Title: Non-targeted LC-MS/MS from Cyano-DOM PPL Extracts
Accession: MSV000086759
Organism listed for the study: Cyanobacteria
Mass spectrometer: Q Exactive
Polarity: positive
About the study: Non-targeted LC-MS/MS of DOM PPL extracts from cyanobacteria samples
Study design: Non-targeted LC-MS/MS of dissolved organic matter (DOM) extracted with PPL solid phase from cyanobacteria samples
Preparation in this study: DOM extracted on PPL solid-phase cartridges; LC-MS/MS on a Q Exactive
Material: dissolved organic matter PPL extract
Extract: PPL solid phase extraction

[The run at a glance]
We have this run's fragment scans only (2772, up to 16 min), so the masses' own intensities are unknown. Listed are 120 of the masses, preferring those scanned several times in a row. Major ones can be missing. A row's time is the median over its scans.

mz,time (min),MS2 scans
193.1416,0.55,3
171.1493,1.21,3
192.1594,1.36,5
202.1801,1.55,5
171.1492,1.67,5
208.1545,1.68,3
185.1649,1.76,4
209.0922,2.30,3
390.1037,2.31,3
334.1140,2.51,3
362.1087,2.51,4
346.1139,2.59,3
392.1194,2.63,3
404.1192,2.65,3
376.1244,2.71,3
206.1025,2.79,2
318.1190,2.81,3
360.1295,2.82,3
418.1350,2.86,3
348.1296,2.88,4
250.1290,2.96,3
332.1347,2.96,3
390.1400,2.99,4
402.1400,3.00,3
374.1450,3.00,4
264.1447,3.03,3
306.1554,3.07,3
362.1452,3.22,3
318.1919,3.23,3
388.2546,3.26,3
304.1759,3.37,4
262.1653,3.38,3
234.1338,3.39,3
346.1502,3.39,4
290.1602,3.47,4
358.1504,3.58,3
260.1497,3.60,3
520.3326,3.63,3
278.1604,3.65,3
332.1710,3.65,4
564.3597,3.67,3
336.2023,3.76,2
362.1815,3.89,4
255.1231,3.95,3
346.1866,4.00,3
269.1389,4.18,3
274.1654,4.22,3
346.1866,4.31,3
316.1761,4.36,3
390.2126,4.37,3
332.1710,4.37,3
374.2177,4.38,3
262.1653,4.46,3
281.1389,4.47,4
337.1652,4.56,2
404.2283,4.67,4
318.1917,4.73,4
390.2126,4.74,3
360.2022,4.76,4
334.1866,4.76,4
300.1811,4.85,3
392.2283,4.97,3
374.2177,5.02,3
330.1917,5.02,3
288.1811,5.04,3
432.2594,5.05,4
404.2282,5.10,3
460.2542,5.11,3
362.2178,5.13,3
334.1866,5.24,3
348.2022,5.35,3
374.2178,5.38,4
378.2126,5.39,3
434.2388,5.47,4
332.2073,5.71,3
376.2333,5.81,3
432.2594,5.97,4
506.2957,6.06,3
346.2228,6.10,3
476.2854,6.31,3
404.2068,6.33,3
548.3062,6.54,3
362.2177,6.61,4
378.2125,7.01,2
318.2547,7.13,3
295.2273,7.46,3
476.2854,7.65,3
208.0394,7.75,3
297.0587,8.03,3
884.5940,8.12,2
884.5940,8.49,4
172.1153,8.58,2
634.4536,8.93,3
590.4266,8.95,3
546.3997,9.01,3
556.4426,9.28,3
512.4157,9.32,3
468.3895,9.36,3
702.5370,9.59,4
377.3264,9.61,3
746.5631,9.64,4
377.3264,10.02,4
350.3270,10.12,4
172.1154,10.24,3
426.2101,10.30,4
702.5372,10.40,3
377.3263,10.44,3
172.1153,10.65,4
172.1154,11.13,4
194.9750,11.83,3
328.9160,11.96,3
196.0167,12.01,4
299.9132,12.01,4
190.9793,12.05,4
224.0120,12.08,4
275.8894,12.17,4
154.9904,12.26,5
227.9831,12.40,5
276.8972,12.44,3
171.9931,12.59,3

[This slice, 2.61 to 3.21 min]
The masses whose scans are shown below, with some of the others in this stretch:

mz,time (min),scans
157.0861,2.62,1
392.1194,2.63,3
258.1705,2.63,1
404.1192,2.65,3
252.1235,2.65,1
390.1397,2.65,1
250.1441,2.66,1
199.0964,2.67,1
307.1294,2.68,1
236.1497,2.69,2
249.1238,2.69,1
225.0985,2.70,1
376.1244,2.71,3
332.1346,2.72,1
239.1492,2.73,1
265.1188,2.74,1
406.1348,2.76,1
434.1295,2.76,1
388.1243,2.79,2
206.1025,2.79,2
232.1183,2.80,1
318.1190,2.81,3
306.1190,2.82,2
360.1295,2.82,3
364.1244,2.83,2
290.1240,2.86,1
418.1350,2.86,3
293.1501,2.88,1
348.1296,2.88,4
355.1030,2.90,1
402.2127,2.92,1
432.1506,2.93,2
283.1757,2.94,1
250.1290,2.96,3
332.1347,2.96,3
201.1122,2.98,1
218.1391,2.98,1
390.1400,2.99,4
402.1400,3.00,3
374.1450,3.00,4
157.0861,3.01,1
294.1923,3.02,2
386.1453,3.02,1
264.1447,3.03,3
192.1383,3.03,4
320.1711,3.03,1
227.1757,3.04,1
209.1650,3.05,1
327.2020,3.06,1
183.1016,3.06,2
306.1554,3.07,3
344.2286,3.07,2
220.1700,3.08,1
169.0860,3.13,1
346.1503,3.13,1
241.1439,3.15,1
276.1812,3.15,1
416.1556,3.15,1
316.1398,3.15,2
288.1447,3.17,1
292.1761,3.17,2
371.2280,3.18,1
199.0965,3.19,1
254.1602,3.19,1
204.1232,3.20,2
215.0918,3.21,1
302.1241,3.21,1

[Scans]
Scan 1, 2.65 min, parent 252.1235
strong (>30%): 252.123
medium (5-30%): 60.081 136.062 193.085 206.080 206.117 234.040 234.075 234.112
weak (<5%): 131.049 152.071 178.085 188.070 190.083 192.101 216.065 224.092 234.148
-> C13H18NO4+; most likely C13H17NO4 as [M+H]+. No structure assigned.

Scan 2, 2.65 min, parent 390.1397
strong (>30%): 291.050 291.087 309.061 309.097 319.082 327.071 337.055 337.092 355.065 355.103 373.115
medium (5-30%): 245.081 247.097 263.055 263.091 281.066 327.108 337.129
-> Fragments: 355.103 C16H19O9+, 337.092 C16H17O8+, 319.082 C16H15O7+, 309.097 C15H17O7+, 309.061 C14H13O8+, 291.087 C15H15O6+. C16H24NO10+; most likely C16H20O10 as [M+NH4]+. No structure assigned.

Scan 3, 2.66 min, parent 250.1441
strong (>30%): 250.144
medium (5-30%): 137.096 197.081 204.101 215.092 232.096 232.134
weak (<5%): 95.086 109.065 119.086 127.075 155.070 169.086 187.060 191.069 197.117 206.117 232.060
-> Tentative composition C14H20NO3+.

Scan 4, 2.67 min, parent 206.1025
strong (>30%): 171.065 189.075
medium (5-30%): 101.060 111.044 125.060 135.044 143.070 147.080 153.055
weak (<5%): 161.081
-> C8H16NO5+; most likely C8H12O5 as [M+NH4]+. No structure assigned.

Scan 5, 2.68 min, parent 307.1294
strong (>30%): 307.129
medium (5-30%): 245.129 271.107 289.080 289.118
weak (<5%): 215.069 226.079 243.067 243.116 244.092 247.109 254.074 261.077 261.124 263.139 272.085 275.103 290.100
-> Composition C15H19N2O5+; not identified further.

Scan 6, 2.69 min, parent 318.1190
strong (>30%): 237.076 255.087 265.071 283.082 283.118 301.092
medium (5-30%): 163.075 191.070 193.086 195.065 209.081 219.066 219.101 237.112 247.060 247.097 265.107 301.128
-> Assigned product ions: 301.092 C13H17O8+, 283.082 C13H15O7+, 237.076 C12H13O5+. C13H20NO8+; most likely C13H16O8 as [M+NH4]+. No structure assigned.

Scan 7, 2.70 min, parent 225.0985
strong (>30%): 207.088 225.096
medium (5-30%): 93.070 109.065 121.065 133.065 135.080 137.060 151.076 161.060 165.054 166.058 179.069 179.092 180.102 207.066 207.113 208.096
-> Peaks explained: 207.088 C9H11N4O2+, 179.092 C8H11N4O+, 109.065 C7H9O+, 93.070 C7H9+. C9H13N4O3+; most likely C9H12N4O3 as [M+H]+. No structure assigned.

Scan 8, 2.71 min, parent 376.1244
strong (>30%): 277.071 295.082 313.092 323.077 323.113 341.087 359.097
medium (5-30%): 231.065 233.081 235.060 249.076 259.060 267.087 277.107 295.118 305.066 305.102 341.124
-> C15H22NO10+; most likely C15H18O10 as [M+NH4]+. No structure assigned.

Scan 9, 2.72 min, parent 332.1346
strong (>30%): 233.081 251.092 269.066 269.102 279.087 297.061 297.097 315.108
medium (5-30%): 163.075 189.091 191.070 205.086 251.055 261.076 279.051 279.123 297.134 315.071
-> Assigned product ions: 315.108 C14H19O8+, 297.097 C14H17O7+, 279.087 C14H15O6+, 251.092 C13H15O5+. C14H22NO8+; most likely C14H18O8 as [M+NH4]+. No structure assigned.

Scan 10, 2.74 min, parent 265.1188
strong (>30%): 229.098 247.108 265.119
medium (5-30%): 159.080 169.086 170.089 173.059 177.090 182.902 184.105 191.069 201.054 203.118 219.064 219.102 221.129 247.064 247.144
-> Composition C13H17N2O4+; not identified further.

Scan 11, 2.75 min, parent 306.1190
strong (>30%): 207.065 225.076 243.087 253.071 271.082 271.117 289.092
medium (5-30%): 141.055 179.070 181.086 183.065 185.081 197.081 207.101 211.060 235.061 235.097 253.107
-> Assigned product ions: 271.082 C12H15O7+, 253.071 C12H13O6+, 225.076 C11H13O5+. C12H20NO8+; most likely C12H16O8 as [M+NH4]+. No structure assigned.

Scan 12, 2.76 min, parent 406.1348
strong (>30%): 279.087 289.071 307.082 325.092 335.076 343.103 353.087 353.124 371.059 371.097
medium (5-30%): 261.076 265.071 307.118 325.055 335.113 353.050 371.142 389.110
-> Assigned ions: 371.097 C16H19O10+, 353.087 C16H17O9+, 343.103 C15H19O9+, 335.076 C16H15O8+, 325.092 C15H17O8+, 307.082 C15H15O7+. C16H24NO11+; most likely C16H20O11 as [M+NH4]+. No structure assigned.

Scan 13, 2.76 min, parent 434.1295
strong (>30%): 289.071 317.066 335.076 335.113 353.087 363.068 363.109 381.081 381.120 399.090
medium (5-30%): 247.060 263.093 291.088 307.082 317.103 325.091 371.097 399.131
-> C17H24NO12+; most likely C17H20O12 as [M+NH4]+. No structure assigned.

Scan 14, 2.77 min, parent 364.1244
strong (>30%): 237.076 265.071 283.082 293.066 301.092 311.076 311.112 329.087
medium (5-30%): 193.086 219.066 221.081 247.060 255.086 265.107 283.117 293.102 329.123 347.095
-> C14H22NO10+; most likely C14H18O10 as [M+NH4]+. No structure assigned.

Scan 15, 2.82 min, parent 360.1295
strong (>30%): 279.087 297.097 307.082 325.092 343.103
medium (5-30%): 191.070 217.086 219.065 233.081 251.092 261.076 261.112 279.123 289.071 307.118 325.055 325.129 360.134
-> C15H22NO9+; most likely C15H18O9 as [M+NH4]+. No structure assigned.

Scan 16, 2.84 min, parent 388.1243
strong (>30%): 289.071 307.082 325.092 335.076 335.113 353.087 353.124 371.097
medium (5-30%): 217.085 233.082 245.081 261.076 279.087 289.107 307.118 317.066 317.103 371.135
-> Fragments: 371.097 C16H19O10+, 353.087 C16H17O9+, 335.076 C16H15O8+, 307.082 C15H15O7+. C16H22NO10+; most likely C16H18O10 as [M+NH4]+. No structure assigned.

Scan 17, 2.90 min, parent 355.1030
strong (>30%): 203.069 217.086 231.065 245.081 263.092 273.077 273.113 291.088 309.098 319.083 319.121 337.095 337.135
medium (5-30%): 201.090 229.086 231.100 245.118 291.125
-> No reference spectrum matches. Tentative formulas, best first: C17H15N4O5+ 0.21. Precursor loses 2 H2O to 319.083, CH2O2 to 309.098, CH2O2 + H2O to 291.088.

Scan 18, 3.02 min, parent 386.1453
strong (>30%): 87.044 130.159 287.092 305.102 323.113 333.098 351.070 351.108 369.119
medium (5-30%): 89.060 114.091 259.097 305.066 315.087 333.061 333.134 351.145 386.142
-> Composition C17H24NO9+; not identified further. A better scan would help confirm this.

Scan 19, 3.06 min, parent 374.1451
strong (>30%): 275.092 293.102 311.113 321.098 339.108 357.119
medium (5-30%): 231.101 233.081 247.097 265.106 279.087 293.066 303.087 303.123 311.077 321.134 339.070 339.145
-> Assigned ions: 339.108 C16H19O8+, 321.098 C16H17O7+, 293.102 C15H17O6+. C16H24NO9+; most likely C16H20O9 as [M+NH4]+. No structure assigned.

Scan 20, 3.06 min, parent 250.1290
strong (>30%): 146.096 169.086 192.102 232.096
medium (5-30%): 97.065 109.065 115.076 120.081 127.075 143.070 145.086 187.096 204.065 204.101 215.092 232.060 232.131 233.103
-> C10H20NO6+; most likely C10H16O6 as [M+NH4]+. No structure assigned.

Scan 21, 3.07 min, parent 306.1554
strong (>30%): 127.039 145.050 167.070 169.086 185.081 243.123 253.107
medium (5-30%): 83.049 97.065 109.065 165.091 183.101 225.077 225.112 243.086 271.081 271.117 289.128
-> Assigned product ions: 185.081 C9H13O4+, 169.086 C9H13O3+, 145.050 C6H9O4+, 127.039 C6H7O3+. C13H24NO7+; most likely C13H20O7 as [M+NH4]+. No structure assigned.

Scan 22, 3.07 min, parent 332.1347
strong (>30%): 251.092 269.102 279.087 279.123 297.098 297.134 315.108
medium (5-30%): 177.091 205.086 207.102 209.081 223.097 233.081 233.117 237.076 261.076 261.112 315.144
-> C14H22NO8+; most likely C14H18O8 as [M+NH4]+. No structure assigned.

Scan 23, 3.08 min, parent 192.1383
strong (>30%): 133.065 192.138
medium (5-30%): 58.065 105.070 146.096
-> Peaks explained: 146.096 C10H12N+, 133.065 C9H9O+, 105.070 C8H9+, 58.065 C3H8N+. Composition C12H18NO+; not identified further.

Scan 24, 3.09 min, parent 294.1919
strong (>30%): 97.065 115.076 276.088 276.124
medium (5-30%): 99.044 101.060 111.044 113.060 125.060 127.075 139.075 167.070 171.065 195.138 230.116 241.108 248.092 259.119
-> C13H28NO6+; most likely C13H24O6 as [M+NH4]+. No structure assigned.

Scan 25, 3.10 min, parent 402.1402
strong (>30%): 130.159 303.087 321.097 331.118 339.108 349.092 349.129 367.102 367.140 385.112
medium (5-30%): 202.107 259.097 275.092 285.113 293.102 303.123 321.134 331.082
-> C17H24NO10+; most likely C17H20O10 as [M+NH4]+. No structure assigned.

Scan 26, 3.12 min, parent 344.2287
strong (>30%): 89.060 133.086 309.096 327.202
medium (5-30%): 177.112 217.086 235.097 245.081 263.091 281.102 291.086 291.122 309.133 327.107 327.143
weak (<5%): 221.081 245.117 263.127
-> heptaethylene glycol, OCCOCCOCCOCCOCCOCCOCCO or a close isomer (C14H30O8, [M+NH4]+).
Ranked candidates for C14H30O8 [M+NH4]+:
  15% heptaethylene glycol, OCCOCCOCCOCCOCCOCCOCCO
  85% other

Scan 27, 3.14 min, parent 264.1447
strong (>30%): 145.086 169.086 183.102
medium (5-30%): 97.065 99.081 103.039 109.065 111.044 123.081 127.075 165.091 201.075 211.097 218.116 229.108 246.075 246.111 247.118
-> Composition C11H22NO6+; not identified further.

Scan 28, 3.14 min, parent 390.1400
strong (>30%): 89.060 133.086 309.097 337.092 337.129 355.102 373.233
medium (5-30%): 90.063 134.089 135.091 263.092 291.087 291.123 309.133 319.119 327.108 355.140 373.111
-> Fragments: 355.102 C16H19O9+, 337.092 C16H17O8+, 89.060 C4H9O2+. C16H24NO10+; most likely C16H20O10 as [M+NH4]+. No structure assigned.
Ranked candidates for C16H20O10 [M+NH4]+:
  7% Veranisatin C, COC(=O)C1(O)C2CC3(C(C)CC(O)C3(O)C13COC3=O)C(O)C(=O)O2
  4% COC(=O)C1(O)C2CC3(C(O)C(=O)O2)C(C)C(O)CC3(O)C12COC2=O
  89% other

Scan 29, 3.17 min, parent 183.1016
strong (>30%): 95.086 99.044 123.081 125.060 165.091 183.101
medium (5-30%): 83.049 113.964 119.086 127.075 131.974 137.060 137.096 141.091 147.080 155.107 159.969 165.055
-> Fragments: 123.081 C8H11O+, 99.044 C5H7O2+. Composition C10H15O3+; not identified further.

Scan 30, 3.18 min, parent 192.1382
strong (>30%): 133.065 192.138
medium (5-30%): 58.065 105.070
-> Composition C12H18NO+; not identified further.

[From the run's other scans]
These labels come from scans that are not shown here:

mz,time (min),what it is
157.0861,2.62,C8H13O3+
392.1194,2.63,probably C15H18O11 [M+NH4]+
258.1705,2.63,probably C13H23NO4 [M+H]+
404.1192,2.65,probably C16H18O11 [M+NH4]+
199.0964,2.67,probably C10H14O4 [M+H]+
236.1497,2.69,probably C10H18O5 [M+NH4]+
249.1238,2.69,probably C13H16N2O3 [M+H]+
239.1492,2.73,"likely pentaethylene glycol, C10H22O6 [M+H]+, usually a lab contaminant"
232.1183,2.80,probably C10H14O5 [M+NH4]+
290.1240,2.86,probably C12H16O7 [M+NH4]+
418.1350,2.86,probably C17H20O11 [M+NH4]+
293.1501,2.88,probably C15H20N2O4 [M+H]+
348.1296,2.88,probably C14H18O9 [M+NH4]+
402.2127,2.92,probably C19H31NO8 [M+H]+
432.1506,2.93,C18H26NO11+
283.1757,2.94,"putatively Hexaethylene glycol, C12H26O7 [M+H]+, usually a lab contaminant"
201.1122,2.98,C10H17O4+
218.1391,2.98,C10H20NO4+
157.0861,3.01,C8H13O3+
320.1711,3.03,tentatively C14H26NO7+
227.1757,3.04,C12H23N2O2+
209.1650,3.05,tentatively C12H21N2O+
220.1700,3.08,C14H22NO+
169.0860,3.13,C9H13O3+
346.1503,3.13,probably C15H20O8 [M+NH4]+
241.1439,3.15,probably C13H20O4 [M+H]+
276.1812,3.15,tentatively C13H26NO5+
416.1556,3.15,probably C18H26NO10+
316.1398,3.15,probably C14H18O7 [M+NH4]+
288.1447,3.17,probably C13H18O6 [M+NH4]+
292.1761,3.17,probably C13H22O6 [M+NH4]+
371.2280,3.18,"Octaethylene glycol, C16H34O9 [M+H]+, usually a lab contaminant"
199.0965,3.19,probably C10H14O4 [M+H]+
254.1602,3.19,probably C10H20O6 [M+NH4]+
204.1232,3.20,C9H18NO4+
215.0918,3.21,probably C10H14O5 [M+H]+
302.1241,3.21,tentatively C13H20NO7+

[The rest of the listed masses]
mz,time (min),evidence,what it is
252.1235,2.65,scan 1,probably C13H17NO4 [M+H]+
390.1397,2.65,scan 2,probably C16H20O10 [M+NH4]+
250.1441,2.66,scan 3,tentatively C14H20NO3+
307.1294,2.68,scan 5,C15H19N2O5+
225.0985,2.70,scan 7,probably C9H12N4O3 [M+H]+
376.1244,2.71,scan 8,probably C15H18O10 [M+NH4]+
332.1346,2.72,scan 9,probably C14H18O8 [M+NH4]+
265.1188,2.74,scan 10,C13H17N2O4+
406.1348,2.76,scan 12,probably C16H20O11 [M+NH4]+
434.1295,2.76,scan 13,probably C17H20O12 [M+NH4]+
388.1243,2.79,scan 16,probably C16H18O10 [M+NH4]+
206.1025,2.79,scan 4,probably C8H12O5 [M+NH4]+
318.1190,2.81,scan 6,probably C13H16O8 [M+NH4]+
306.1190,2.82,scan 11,probably C12H16O8 [M+NH4]+
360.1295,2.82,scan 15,probably C15H18O9 [M+NH4]+
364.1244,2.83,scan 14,probably C14H18O10 [M+NH4]+
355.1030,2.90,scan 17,unknown
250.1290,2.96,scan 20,probably C10H16O6 [M+NH4]+
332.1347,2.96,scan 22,probably C14H18O8 [M+NH4]+
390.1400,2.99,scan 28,probably C16H20O10 [M+NH4]+
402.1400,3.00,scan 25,probably C17H20O10 [M+NH4]+
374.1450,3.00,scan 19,probably C16H20O9 [M+NH4]+
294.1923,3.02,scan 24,probably C13H24O6 [M+NH4]+
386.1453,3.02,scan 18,probably C17H24NO9+
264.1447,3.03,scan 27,C11H22NO6+
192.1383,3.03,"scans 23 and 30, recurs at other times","C12H18NO+ (perhaps background, or a peak's tail)"
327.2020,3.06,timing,"probably [M+H]+ of the molecule that gives 344.2286 (heptaethylene glycol or an isomer), usually a lab contaminant"
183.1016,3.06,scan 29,C10H15O3+
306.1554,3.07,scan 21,probably C13H20O7 [M+NH4]+
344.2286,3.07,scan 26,"heptaethylene glycol or an isomer, C14H30O8 [M+NH4]+, usually a lab contaminant"

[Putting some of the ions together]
- At 3.07 min, 2 masses probably come from one molecule, heptaethylene glycol or an isomer (C14H30O8), usually a lab contaminant: 344.2286 [M+NH4]+ and 327.2020 [M+H]+.